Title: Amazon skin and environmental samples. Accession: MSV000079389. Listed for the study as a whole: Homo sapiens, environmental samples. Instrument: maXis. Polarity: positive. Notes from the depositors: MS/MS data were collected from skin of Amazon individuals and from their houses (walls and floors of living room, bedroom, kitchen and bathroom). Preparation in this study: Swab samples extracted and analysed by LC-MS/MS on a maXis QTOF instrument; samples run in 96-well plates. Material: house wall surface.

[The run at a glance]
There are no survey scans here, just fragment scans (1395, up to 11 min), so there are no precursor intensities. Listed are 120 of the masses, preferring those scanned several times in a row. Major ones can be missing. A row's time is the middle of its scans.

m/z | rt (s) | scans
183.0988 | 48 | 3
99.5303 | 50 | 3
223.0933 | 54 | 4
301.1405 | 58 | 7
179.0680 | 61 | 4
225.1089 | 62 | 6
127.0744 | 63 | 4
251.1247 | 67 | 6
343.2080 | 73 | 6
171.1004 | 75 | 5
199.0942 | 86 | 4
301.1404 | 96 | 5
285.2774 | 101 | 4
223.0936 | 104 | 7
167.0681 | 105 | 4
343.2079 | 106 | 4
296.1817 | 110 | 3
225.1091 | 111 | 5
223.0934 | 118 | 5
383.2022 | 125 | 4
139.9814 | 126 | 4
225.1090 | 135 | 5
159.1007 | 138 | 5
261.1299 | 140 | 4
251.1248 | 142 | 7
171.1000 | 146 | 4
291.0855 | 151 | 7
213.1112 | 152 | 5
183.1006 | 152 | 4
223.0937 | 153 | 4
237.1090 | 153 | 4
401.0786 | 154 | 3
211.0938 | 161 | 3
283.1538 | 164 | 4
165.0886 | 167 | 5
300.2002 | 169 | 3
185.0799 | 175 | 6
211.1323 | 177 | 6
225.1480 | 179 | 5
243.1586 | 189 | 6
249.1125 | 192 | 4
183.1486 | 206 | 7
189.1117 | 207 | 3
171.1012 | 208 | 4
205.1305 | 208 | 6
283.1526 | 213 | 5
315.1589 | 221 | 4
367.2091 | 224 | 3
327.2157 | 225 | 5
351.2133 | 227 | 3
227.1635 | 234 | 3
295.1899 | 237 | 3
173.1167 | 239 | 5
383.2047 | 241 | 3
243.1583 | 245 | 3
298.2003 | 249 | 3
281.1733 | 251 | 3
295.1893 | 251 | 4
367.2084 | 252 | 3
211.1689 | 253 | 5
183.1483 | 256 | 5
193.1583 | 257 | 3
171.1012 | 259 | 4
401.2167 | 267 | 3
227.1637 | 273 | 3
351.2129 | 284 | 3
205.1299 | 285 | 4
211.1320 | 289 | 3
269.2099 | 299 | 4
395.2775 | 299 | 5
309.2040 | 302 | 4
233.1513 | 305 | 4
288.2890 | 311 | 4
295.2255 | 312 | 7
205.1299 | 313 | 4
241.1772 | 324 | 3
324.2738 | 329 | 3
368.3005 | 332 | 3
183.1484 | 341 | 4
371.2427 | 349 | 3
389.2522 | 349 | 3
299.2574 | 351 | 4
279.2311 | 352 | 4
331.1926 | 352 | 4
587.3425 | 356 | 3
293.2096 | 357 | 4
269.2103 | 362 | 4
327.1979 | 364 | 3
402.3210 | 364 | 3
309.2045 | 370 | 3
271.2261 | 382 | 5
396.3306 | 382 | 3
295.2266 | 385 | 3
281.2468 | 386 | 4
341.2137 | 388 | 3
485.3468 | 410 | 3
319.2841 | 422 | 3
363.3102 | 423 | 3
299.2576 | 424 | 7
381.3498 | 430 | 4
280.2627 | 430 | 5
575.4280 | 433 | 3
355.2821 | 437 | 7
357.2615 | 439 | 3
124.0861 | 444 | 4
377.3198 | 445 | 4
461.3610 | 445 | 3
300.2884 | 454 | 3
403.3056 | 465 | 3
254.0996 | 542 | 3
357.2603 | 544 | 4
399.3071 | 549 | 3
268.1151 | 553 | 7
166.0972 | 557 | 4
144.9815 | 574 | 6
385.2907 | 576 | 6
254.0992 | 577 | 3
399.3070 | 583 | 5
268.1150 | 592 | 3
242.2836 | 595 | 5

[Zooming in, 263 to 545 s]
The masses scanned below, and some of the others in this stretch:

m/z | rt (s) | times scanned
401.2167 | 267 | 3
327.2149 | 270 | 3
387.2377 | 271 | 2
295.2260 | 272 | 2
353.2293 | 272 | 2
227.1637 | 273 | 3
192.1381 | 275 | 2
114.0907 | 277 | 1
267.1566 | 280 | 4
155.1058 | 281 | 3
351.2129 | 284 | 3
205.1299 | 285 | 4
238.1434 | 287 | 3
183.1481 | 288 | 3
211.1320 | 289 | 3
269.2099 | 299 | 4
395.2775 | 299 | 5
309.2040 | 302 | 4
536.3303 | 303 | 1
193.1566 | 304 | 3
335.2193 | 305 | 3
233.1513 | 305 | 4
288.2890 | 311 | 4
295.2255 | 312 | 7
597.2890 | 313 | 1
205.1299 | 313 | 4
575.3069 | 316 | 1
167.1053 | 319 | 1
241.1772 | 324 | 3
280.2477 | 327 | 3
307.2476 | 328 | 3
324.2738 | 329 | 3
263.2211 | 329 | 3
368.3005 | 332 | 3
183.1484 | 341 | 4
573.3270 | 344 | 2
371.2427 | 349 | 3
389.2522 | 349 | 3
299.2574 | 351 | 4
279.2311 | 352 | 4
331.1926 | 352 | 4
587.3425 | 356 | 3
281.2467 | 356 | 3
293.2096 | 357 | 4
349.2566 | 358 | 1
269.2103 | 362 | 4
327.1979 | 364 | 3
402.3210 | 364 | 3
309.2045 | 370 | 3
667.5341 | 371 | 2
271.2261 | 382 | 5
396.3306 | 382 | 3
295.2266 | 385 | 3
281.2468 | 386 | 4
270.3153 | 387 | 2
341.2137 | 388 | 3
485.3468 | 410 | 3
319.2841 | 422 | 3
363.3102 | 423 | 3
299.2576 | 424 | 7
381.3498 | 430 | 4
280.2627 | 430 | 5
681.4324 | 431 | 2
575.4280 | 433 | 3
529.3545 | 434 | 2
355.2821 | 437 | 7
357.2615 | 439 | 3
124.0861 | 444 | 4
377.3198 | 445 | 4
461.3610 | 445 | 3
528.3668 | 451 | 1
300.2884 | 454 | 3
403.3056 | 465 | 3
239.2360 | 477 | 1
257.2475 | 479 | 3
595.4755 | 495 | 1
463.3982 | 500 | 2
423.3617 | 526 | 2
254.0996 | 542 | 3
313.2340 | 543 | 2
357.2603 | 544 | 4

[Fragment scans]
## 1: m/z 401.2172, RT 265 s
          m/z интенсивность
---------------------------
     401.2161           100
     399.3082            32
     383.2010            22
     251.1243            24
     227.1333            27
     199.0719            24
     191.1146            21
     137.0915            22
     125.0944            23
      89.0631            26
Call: Tentative composition C20H33O8+. A better scan would help confirm this. Much of the strong signal is not assigned to this ion.

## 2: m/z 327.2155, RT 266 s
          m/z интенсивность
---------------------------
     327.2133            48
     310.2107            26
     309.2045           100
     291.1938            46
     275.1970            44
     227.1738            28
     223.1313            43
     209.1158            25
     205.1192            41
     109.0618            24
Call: Tentative composition C18H31O5+. A better scan would help confirm this. Much of the strong signal is not assigned to this ion.

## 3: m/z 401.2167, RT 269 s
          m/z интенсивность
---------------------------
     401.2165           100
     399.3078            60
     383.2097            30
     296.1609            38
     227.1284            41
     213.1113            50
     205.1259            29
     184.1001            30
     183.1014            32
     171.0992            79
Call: Tentative composition C20H33O8+. Much of the strong signal is not assigned to this ion.

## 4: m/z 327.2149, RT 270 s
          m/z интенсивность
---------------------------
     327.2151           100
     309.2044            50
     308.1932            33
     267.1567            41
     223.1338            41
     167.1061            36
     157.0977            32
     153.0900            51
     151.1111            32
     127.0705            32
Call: Tentative composition C18H31O5+. A better scan would help confirm this. Much of the strong signal is not assigned to this ion.

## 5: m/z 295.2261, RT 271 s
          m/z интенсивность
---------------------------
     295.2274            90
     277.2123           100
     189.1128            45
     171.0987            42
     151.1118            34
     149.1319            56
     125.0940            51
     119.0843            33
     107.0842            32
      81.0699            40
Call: Tentative composition C18H31O3+.

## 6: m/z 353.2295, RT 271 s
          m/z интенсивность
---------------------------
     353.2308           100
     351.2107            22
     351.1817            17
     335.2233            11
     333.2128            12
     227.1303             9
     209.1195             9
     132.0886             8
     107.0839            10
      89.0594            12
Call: Tentative composition C18H34NaO5+. Another ion of the same compound would help confirm this.

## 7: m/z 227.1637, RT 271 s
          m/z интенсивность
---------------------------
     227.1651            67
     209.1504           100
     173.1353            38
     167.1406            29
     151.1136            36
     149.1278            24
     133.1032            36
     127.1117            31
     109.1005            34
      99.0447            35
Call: Tentative composition C13H23O3+. Much of the strong signal is not assigned to this ion.

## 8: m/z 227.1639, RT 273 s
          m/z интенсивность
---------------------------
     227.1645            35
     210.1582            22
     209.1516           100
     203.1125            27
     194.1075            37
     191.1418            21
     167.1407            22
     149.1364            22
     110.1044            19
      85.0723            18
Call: Tentative composition C13H23O3+. Much of the strong signal is not assigned to this ion.

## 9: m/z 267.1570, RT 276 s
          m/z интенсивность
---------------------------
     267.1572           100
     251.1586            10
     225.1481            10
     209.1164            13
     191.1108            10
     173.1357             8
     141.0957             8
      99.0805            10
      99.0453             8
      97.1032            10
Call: Tentative composition C13H24NaO4+.

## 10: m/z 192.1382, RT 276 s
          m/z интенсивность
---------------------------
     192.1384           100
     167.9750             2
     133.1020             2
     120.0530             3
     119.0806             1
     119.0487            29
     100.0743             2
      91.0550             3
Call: Ion formula C12H18NO+; adduct and structure open. A better scan would help confirm this.
Peaks:
- m/z 91.0550 C7H7+ (C5H11NO lost)
- m/z 119.0487 C8H7O+ (C4H11N lost)
- m/z 133.1020 C10H13+ (C2H5NO lost)
- m/z 192.1384 C12H18NO+ (precursor)

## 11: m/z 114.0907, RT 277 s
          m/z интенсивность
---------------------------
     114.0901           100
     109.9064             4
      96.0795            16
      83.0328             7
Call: Ion formula C6H12NO+; adduct and structure open. A better scan would help confirm this.

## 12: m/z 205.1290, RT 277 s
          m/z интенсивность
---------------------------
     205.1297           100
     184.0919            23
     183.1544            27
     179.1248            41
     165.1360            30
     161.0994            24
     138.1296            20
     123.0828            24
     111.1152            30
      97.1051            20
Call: No confident match or formula.

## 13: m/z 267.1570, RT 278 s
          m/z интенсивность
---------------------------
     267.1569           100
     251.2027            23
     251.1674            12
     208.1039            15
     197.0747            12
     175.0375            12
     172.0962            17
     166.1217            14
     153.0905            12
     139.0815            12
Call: Tentative composition C13H24NaO4+. A better scan would help confirm this. Much of the strong signal is not assigned to this ion.

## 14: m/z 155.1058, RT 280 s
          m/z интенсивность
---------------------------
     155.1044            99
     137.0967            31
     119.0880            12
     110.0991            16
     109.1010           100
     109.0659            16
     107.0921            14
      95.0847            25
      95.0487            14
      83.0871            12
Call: Losses from the precursor: CH2O2 to 109.1010, C2H4O2 to 95.0847. Small ions: 137.0967 C9H13O+, 109.1010 C8H13+. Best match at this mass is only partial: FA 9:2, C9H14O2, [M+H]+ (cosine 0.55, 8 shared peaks).

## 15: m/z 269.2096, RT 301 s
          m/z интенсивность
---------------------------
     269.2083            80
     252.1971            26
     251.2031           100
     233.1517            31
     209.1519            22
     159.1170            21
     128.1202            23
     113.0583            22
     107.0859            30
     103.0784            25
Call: Small ions: 107.0859 C8H11+.

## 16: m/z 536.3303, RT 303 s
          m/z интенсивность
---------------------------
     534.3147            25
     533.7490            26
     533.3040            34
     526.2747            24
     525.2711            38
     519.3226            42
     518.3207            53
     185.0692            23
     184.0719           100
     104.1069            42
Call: Losses from the precursor: H2O to 518.3207. Small ions: 104.1069 C5H14NO+.

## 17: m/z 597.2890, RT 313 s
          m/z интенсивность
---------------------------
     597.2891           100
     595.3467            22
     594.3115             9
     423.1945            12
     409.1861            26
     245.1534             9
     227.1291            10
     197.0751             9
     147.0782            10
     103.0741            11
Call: Ion formula C28H46NaO12+; adduct and structure open. Another ion of the same compound would help confirm this.

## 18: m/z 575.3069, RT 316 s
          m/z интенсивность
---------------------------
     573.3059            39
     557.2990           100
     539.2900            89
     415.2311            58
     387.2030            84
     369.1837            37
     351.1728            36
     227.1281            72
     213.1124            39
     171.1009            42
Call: Ion formula C28H47O12+; adduct and structure open. A better scan would help confirm this.

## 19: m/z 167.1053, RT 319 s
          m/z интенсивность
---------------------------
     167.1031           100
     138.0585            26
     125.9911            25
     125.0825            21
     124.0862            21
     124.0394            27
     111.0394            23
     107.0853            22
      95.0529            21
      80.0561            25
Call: Small ions: 124.0862 C6H10N3+, 107.0853 C8H11+.

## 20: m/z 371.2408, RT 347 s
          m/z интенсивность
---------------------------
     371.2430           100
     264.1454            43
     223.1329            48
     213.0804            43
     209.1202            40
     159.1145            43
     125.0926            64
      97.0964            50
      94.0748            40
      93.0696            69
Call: Tentative composition C20H35O6+. A better scan would help confirm this. Much of the strong signal is not assigned to this ion.

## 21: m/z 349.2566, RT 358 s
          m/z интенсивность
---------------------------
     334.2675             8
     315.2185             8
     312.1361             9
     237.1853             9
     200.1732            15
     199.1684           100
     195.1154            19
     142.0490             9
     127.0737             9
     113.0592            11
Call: Unknown.

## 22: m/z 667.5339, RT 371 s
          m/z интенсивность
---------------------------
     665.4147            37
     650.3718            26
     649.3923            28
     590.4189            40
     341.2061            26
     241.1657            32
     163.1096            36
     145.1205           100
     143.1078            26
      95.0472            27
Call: No annotation.

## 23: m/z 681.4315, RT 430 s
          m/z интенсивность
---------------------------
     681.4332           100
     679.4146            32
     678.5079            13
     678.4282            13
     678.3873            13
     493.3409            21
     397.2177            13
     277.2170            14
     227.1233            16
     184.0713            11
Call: Not annotated.

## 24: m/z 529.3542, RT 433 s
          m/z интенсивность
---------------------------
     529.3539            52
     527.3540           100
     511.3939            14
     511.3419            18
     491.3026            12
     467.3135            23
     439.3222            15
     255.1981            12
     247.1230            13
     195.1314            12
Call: Tentative composition C32H49O6+. A better scan would help confirm this. Much of the strong signal is not assigned to this ion.

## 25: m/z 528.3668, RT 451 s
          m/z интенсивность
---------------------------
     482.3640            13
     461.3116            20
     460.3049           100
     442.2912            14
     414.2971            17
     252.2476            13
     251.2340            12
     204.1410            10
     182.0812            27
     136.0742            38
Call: Tentative composition C32H50NO5+. A better scan would help confirm this.
Peaks:
- m/z 182.0812 C9H12NO3+
- m/z 460.3049 C27H42NO5+ (C5H8 lost)
- m/z 461.3116 C27H43NO5+•
- m/z 482.3640 C31H48NO3+ (CH2O2 lost)

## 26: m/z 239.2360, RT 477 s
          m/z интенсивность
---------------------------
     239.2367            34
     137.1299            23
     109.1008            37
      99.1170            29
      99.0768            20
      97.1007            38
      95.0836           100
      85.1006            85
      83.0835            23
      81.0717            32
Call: Ion formula C16H31O+; adduct and structure open. A better scan would help confirm this. Much of the strong signal is not assigned to this ion.

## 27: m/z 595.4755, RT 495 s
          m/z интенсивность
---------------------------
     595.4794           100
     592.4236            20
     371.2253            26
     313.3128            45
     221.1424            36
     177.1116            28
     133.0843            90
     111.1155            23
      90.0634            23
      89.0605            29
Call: Tentative composition C32H67O9+. A better scan would help confirm this. Much of the strong signal is not assigned to this ion.

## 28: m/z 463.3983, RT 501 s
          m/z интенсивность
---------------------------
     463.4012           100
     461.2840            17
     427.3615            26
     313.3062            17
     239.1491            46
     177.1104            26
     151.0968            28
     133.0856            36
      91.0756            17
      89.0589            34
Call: Tentative composition C26H55O6+. A better scan would help confirm this.

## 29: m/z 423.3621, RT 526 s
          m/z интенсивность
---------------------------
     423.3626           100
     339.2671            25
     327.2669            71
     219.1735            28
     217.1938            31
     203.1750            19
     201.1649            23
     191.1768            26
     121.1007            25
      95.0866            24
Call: Tentative composition C30H47O+. A better scan would help confirm this.

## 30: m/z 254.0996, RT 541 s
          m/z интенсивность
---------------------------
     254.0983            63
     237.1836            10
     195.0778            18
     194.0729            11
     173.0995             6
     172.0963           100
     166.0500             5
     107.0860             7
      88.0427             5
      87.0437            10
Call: C10H17NNaO5+; most likely C10H17NO5 as [M+Na]+. No structure assigned. Another ion of the same compound would help confirm this.
Peaks:
- m/z 87.0437 C4H7O2+ (C6H10NNaO3 lost)
- m/z 107.0860 C8H11+ (C2H6NNaO5 lost)
- m/z 166.0500 C8H8NO3+
- m/z 172.0963 C8H14NO3+ (C2H3NaO2 lost)
- m/z 254.0983 C10H17NNaO5+ (precursor)

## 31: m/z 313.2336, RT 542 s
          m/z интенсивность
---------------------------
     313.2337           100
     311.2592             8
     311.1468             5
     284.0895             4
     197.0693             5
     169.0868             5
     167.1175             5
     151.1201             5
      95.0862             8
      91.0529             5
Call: Small ions: 95.0862 C7H11+.

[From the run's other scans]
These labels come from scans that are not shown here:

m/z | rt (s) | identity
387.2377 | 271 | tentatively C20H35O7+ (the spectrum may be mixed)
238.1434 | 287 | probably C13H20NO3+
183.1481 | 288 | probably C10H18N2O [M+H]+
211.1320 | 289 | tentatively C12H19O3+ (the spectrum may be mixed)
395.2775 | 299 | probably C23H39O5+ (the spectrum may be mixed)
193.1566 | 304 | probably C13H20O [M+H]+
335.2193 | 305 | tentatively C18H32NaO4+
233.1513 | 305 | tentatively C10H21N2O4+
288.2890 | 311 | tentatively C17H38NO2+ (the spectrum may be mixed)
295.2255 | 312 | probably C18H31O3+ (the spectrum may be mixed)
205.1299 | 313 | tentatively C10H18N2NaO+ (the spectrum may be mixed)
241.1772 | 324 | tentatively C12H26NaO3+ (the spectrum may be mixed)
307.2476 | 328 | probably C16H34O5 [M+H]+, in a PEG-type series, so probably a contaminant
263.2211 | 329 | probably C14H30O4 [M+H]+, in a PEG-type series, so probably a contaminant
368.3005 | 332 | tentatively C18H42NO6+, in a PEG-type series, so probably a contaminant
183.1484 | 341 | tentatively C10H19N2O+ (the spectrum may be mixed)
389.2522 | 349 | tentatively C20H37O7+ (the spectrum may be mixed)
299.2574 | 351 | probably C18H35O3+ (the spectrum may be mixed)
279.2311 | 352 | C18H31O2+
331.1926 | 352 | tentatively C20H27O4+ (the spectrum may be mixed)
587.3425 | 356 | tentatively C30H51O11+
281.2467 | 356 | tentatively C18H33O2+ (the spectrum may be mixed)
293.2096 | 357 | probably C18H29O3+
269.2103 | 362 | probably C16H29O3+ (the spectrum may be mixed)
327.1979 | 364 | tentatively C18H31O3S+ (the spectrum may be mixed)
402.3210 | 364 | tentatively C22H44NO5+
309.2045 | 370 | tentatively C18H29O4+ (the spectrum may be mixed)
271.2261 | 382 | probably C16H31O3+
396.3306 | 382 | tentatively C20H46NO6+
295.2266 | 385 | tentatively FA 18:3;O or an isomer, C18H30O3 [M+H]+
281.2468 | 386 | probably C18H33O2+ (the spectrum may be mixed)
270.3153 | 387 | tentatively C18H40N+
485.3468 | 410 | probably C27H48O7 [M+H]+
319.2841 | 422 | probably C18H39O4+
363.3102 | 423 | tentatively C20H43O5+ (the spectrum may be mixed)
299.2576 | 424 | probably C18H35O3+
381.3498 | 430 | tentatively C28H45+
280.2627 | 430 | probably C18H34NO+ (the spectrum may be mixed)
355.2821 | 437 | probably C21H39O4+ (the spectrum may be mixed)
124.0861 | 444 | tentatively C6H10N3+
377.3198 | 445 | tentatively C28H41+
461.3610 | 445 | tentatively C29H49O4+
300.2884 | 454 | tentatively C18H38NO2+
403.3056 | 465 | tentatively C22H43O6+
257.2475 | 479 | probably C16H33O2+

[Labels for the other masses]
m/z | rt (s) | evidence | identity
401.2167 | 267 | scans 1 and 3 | tentatively C20H33O8+ (the spectrum may be mixed)
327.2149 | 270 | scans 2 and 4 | tentatively C18H31O5+ (the spectrum may be mixed)
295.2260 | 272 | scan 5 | tentatively C18H31O3+
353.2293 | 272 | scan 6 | tentatively C18H34NaO5+
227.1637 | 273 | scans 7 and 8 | tentatively C13H23O3+ (the spectrum may be mixed)
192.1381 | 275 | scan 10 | probably C12H18NO+
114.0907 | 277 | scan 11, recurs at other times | probably C6H12NO+ (perhaps background, or a peak's tail)
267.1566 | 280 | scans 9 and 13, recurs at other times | tentatively C13H24NaO4+ (perhaps background, or a peak's tail)
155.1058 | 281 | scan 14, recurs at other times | no label (perhaps background, or a peak's tail)
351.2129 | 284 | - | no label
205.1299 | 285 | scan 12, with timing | probably [M+Na]+ of the molecule that gives 183.1481 (C10H18N2O)
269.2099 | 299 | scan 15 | no label
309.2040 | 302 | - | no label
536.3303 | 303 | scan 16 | no label
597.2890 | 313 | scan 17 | probably C28H46NaO12+
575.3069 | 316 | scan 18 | probably C28H47O12+
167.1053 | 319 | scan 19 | no label
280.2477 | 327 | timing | probably [M+NH4]+ of the molecule that gives 263.2211 (C14H30O4), in a PEG-type series, so probably a contaminant
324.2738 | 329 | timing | probably [M+NH4]+ of the molecule that gives 307.2476 (C16H34O5), in a PEG-type series, so probably a contaminant
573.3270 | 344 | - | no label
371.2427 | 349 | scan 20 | tentatively C20H35O6+ (the spectrum may be mixed)
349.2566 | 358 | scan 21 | no label
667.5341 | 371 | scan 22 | no label
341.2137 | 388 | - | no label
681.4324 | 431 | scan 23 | no label
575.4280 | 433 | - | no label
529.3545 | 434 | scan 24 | tentatively C32H49O6+ (the spectrum may be mixed)
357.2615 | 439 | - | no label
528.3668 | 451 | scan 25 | tentatively C32H50NO5+
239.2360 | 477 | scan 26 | probably C16H31O+ (the spectrum may be mixed)
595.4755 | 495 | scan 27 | tentatively C32H67O9+ (the spectrum may be mixed)
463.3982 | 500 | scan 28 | tentatively C26H55O6+
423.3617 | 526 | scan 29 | tentatively C30H47O+
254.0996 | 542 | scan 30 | probably C10H17NO5 [M+Na]+
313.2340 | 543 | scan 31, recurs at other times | no label (perhaps background, or a peak's tail)
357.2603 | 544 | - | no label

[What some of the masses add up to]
- At 288 s, 2 masses probably come from one molecule, C10H18N2O: 183.1481 [M+H]+ and 205.1299 [M+Na]+.
- At 328 s, 2 masses probably come from one molecule, C16H34O5, in a PEG-type series, so probably a contaminant: 307.2476 [M+H]+ and 324.2738 [M+NH4]+.
- At 329 s, 2 masses probably come from one molecule, C14H30O4, in a PEG-type series, so probably a contaminant: 263.2211 [M+H]+ and 280.2477 [M+NH4]+.